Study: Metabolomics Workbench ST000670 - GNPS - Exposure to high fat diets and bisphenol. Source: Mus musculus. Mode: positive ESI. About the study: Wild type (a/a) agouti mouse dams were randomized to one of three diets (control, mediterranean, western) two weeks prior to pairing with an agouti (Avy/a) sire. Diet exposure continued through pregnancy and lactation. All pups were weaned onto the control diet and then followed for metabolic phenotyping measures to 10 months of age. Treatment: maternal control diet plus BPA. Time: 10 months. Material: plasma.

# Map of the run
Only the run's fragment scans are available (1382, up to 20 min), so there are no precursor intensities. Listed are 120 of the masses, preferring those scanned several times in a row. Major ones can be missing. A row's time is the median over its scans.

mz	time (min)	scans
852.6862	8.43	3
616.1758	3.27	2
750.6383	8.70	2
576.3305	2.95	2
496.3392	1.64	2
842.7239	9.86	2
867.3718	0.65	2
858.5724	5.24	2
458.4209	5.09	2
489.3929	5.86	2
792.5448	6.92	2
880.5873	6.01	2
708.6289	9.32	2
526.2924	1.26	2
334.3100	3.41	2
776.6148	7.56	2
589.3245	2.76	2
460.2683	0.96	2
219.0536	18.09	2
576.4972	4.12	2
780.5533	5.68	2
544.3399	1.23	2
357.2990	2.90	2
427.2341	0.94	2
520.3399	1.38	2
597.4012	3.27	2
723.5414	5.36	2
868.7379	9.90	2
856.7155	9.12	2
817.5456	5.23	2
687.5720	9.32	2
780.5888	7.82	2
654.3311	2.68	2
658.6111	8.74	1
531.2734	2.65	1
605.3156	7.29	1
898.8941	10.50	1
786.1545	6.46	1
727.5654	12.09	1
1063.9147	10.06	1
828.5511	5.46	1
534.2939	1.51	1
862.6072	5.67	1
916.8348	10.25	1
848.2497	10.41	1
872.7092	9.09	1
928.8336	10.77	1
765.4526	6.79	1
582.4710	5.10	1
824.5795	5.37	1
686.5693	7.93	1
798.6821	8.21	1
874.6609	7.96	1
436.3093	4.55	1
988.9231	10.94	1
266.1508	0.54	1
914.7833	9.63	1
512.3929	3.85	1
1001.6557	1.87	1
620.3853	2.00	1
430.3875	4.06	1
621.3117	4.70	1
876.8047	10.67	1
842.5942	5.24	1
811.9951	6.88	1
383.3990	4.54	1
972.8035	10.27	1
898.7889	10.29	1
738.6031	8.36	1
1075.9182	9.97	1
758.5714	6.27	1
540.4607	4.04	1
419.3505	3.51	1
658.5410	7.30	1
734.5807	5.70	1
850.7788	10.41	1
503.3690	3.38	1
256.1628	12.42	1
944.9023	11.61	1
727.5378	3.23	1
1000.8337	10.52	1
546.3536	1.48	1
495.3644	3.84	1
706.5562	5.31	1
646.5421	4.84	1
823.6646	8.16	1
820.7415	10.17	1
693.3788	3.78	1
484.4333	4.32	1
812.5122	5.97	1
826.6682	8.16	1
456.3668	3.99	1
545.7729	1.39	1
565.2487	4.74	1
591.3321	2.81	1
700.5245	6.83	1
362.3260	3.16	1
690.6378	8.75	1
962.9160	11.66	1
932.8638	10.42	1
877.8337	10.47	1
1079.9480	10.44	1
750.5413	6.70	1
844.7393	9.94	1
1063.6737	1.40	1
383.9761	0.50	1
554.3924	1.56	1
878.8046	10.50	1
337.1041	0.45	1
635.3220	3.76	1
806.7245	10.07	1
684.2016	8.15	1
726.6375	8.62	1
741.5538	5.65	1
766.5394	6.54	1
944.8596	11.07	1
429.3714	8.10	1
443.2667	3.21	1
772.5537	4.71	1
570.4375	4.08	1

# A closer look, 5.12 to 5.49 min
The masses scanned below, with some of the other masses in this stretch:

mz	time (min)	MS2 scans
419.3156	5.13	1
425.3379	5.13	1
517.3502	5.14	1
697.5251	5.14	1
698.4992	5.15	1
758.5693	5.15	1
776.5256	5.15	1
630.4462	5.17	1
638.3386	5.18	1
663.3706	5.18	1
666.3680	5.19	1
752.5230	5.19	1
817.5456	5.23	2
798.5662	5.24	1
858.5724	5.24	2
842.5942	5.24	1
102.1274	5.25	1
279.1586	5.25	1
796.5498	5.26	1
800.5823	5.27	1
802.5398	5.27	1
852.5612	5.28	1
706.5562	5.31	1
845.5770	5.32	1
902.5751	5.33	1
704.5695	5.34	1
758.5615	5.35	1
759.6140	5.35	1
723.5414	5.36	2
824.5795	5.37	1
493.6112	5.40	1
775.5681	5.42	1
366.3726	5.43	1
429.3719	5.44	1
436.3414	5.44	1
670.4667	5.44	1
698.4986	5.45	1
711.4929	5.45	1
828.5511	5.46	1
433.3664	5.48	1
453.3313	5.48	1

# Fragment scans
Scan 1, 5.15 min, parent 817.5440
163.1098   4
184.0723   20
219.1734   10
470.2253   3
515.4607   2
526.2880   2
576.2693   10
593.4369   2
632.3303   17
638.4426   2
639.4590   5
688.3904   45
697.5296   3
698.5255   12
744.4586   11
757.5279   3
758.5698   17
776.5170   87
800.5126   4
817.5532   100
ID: Ion formula probably C48H73N4O7+. This scan alone may not settle the call. (p = 0.70).
Annotated peaks:
817.5532 C48H73N4O7+ (precursor)
800.5126 C48H70N3O7+ (loss of NH3)
776.5170 C46H70N3O7+ (loss of C2H3N)
744.4586 C44H62N3O7+ (loss of C4H11N)
698.5255 C45H68N3O3+ (loss of C3H5NO4)
688.3904 C40H54N3O7+ (loss of C8H19N)
632.3303 C36H46N3O7+ (loss of C12H27N)
576.2693 C32H38N3O7+
219.1734 C15H23O+

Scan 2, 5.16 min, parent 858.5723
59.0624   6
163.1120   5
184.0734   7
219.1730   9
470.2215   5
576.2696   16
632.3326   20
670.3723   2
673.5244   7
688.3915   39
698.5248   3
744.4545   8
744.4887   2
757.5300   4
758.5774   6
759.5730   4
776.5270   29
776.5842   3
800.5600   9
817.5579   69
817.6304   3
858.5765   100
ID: Ion formula probably C50H76N5O7+. Another ion of the same compound would help confirm this. (p = 0.53).
Annotated peaks:
858.5765 C50H76N5O7+ (precursor)
757.5300 C46H69N4O5+ (loss of C4H7NO2)
744.4545 C44H62N3O7+ (loss of C6H14N2)
688.3915 C40H54N3O7+ (loss of C10H22N2)
632.3326 C36H46N3O7+
576.2696 C32H38N3O7+
219.1730 C15H23O+
163.1120 C11H15O+

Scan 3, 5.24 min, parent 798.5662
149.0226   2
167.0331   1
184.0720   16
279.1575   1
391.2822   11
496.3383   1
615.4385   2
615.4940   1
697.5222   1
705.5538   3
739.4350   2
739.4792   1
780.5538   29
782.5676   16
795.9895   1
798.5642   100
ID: Ion C44H81NO9P+, likely [M+H]+ of C44H80NO9P; structure open. (p = 0.87).
Annotated peaks:
798.5642 C44H81NO9P+ (precursor)
780.5538 C44H79NO8P+ (loss of H2O)
705.5538 C43H78O5P+ (loss of CH3NO4)
615.4385 C34H64O7P+ (loss of C10H17NO2)
496.3383 C24H51NO7P+
391.2822 C24H39O4+
184.0720 C5H15NO4P+
149.0226 C8H5O3+

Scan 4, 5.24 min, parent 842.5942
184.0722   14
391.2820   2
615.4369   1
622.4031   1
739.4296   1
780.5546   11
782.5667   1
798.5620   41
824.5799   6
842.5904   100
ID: Ion formula probably C46H85NO10P+. This scan alone may not settle the call. (p = 0.69).
Annotated peaks:
842.5904 C46H85NO10P+ (precursor)
824.5799 C46H83NO9P+ (loss of H2O)
798.5620 C44H81NO9P+ (loss of C2H4O)
391.2820 C24H39O4+
184.0722 C5H15NO4P+

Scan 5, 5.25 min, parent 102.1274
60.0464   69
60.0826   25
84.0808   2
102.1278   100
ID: Ion formula probably C6H16N+.

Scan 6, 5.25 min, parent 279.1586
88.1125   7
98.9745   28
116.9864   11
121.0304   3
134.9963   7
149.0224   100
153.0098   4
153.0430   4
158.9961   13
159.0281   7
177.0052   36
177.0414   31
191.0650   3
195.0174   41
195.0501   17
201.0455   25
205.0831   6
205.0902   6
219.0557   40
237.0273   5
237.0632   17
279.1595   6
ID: Ion C16H23O4+, likely [M+H]+ of C16H22O4; structure open. Some main peaks are unassigned, so the spectrum may be mixed.

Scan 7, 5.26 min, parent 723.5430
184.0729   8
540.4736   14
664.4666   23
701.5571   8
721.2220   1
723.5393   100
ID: Ion C39H77N2NaO6P+, likely [M+Na]+ of C39H77N2O6P; structure open. (p = 0.82).
Annotated peaks:
723.5393 C39H77N2NaO6P+ (precursor)
664.4666 C36H68NNaO6P+ (loss of C3H9N)

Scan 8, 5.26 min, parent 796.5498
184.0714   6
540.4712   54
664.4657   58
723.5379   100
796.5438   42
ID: Ion formula probably C44H79NO9P+. This scan alone may not settle the call. (p = 0.78).
Annotated peaks:
796.5438 C44H79NO9P+ (precursor)
664.4657 C38H67NO6P+ (loss of C6H12O3)
184.0714 C5H15NO4P+

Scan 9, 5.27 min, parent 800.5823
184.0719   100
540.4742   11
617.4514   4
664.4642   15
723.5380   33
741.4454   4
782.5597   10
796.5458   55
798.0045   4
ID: Tentatively the lipid PC 36:3;O (C44H82NO9P, [M+H]+). This scan alone may not settle the call. (p = 0.65).
Annotated peaks:
617.4514 C34H66O7P+ (loss of C10H17NO2)
540.4742 C36H62NO2+
184.0719 C5H15NO4P+

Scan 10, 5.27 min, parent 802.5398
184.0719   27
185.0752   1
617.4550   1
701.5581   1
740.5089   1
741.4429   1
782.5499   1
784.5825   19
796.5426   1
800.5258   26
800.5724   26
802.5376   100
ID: Fragments are those of a phosphatidylcholine. Mass fits PC 38:8, C46H76NO8P, as [M+H]+.
Annotated peaks:
802.5376 C46H77NO8P+ (precursor)
184.0719 C5H15NO4P+

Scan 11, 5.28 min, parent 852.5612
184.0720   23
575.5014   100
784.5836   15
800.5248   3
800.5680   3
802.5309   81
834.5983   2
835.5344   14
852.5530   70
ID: Ion formula C43H83NO13P+; adduct and structure open. (p = 0.97).
Annotated peaks:
852.5530 C43H83NO13P+ (precursor)
835.5344 C43H80O13P+ (loss of NH3)
575.5014 C37H67O4+
184.0720 C5H15NO4P+

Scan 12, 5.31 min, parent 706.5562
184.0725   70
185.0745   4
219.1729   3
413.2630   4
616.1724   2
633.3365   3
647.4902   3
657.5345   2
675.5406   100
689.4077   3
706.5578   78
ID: Tentatively the lipid SM 33:1;O3 (C38H77N2O7P, [M+H]+). The selected precursor is its M+1 isotope peak. (p = 0.54)

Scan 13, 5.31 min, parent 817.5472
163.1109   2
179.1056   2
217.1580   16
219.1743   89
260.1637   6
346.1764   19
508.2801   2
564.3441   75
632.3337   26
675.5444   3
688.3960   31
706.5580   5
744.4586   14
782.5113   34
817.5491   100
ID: Ion C48H73N4O7+, likely [M+NH4]+ of C48H69N3O7; structure open. (p = 0.74). Likely class: Benzene and substituted derivatives.
Annotated peaks:
817.5491 C48H73N4O7+ (precursor)
782.5113 C48H68N3O6+ (loss of H2O + NH3)
744.4586 C44H62N3O7+ (loss of C4H11N)
688.3960 C40H54N3O7+ (loss of C8H19N)
632.3337 C36H46N3O7+ (loss of C12H27N)
564.3441 C33H46N3O5+
260.1637 C16H22NO2+
219.1743 C15H23O+
217.1580 C15H21O+
Ranked candidates for C48H69N3O7 [M+NH4]+:
CC(C)(C)c1cc(Cn2c(=O)n(Cc3cc(C(C)(C)C)c(O)c(C(C)(C)C)c3)c(=O)n(C(O)c3cc(C(C)(C)C)c(O)c(C(C)(C)C)c3)c2=O)cc(C(C)(C)C)c1O (in silico), p=0.12
CC(C)(C)c1cc(Cn2c(=O)n(Cc3cc(C(C)(C)C)c(O)c(C(C)(C)C)c3)c(=O)n(Cc3cc(C(C)(C)C)c(O)c(C(C)(C)CO)c3)c2=O)cc(C(C)(C)C)c1O (in silico), p=0.04
none of these, p=0.84

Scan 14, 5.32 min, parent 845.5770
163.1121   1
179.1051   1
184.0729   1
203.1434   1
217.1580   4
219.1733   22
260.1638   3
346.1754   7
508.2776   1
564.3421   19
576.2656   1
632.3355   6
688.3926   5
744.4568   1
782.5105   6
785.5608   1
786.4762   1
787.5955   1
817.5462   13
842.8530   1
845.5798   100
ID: Tentatively the lipid PC 40:9 (C48H78NO8P, [M+NH4]+). This scan alone may not settle the call. (p = 0.61).
Annotated peaks:
845.5798 C48H82N2O8P+ (precursor)
817.5462 C46H78N2O8P+ (loss of C2H4)
782.5105 C46H73NO7P+
744.4568 C42H67NO8P+ (loss of C6H15N)
688.3926 C38H59NO8P+ (loss of C10H23N)
632.3355 C34H51NO8P+
564.3421 C31H51NO6P+
346.1754 C16H29NO5P+
260.1638 C16H22NO2+
219.1733 C15H23O+
217.1580 C15H21O+
184.0729 C5H15NO4P+

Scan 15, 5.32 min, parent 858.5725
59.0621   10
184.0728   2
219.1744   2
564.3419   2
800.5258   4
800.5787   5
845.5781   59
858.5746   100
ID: Ion formula probably C50H76N5O7+. Another ion of the same compound would help confirm this.

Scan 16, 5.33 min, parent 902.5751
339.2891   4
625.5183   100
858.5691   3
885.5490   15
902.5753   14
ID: Ion C47H85NO13P+, likely [M+NH4]+ of C47H81O13P; structure open. (p = 1.00). Likely class: Glycerophospholipids.
Annotated peaks:
902.5753 C47H85NO13P+ (precursor)
885.5490 C47H82O13P+ (loss of NH3)
339.2891 C21H39O3+

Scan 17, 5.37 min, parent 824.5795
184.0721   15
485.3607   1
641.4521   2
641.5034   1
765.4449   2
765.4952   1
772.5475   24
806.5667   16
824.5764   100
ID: Ion C46H83NO9P+, likely [M+H]+ of C46H82NO9P; structure open. (p = 0.82). Likely class: Glycerophospholipids.
Annotated peaks:
824.5764 C46H83NO9P+ (precursor)
806.5667 C46H81NO8P+ (loss of H2O)
772.5475 C42H79NO9P+ (loss of C4H4)
641.4521 C36H66O7P+ (loss of C10H17NO2)
184.0721 C5H15NO4P+

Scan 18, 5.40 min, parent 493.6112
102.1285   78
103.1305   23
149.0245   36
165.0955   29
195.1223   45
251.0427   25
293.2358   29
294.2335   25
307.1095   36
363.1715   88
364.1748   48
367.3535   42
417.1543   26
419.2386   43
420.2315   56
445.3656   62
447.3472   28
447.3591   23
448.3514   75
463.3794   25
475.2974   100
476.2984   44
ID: Fragments with one fitting formula: 102.1285 C6H16N+. No confident formula. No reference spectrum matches.

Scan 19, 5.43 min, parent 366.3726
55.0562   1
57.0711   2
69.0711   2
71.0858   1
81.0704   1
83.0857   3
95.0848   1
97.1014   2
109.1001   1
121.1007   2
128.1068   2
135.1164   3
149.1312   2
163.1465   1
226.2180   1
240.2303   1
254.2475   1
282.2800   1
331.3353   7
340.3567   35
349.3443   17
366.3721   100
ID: Tentatively the lipid FA 24:1 amide (C24H47NO, [M+H]+). (p = 0.60).
Annotated peaks:
366.3721 C24H48NO+ (precursor)
349.3443 C24H45O+ (loss of NH3)
340.3567 C22H46NO+ (loss of C2H2)
331.3353 C24H43+ (loss of H2O + NH3)
226.2180 C14H28NO+ (loss of C10H20)
163.1465 C12H19+
149.1312 C11H17+
135.1164 C10H15+
128.1068 C7H14NO+
121.1007 C9H13+
97.1014 C7H13+
83.0857 C6H11+
69.0711 C5H9+
57.0711 C4H9+

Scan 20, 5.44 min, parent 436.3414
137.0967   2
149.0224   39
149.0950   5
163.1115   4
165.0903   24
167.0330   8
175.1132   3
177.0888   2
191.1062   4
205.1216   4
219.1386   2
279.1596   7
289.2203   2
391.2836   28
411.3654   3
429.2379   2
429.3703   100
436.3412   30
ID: Ion formula probably C26H46NO4+.

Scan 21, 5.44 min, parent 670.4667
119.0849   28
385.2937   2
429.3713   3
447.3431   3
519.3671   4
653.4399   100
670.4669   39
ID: Ion C40H64NO7+, likely [M+NH4]+ of C40H60O7; structure open. (p = 0.78).
Annotated peaks:
670.4669 C40H64NO7+ (precursor)
653.4399 C40H61O7+ (loss of NH3)
119.0849 C9H11+

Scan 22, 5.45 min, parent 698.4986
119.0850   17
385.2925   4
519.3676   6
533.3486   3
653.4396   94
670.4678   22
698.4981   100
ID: Neutral losses: C2H4 to 670.4678, C2H7N to 653.4396. Tentative formulas, best first: C42H68NO7+ 0.20. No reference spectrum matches.

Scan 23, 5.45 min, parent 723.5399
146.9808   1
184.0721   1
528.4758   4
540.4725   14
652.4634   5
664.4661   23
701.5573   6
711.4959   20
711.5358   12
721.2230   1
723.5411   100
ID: Likely the lipid SM 34:2;O2 (C39H77N2O6P, [M+Na]+). This scan alone may not settle the call. (p = 0.79).
Annotated peaks:
723.5411 C39H77N2NaO6P+ (precursor)
664.4661 C36H68NNaO6P+ (loss of C3H9N)
652.4634 C35H68NNaO6P+ (loss of C4H9N)

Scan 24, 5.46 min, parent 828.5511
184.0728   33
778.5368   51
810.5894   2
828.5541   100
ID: Ion formula probably C48H79NO8P+. (p = 0.64).
Annotated peaks:
828.5541 C48H79NO8P+ (precursor)
778.5368 C44H77NO8P+ (loss of C4H2)
184.0728 C5H15NO4P+

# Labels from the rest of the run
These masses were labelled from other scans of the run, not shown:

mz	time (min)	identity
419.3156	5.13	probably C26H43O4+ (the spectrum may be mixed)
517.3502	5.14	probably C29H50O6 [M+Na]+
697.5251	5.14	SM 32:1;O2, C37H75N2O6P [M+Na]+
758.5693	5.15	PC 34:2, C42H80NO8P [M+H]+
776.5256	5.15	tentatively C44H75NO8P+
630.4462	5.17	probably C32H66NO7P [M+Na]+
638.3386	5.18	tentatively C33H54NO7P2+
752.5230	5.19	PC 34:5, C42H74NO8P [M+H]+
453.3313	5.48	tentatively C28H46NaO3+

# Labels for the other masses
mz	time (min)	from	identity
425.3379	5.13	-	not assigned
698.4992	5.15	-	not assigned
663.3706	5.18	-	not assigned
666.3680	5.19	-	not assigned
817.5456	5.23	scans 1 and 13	probably C48H69N3O7 [M+NH4]+
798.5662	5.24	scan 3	probably C44H80NO9P [M+H]+
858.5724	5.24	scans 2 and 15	tentatively C50H76N5O7+
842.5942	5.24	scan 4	tentatively C46H85NO10P+
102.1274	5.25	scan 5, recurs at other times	tentatively C6H16N+ (perhaps background, or a peak's tail)
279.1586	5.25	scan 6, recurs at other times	probably C16H22O4 [M+H]+ (the spectrum may be mixed) (perhaps background, or a peak's tail)
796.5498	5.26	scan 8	tentatively C44H79NO9P+
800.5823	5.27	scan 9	tentatively PC 36:3;O, C44H82NO9P [M+H]+
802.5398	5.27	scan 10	PC 38:8, C46H76NO8P [M+H]+
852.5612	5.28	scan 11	C43H83NO13P+
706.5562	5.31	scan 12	perhaps an isotope peak of C38H78N2O7P+
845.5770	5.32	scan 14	tentatively PC 40:9, C48H78NO8P [M+NH4]+
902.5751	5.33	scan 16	probably C47H81O13P [M+NH4]+
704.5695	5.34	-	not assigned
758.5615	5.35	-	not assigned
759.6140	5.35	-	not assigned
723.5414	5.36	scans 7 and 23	likely SM 34:2;O2, C39H77N2O6P [M+Na]+
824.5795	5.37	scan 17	probably C46H82NO9P [M+H]+
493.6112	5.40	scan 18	not assigned
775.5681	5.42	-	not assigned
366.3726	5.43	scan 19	tentatively FA 24:1 amide, C24H47NO [M+H]+, usually a lab contaminant
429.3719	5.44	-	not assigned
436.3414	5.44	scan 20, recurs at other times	tentatively C26H46NO4+ (perhaps background, or a peak's tail)
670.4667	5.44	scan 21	probably C40H60O7 [M+NH4]+
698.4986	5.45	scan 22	not assigned
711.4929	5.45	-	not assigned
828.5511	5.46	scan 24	tentatively C48H79NO8P+
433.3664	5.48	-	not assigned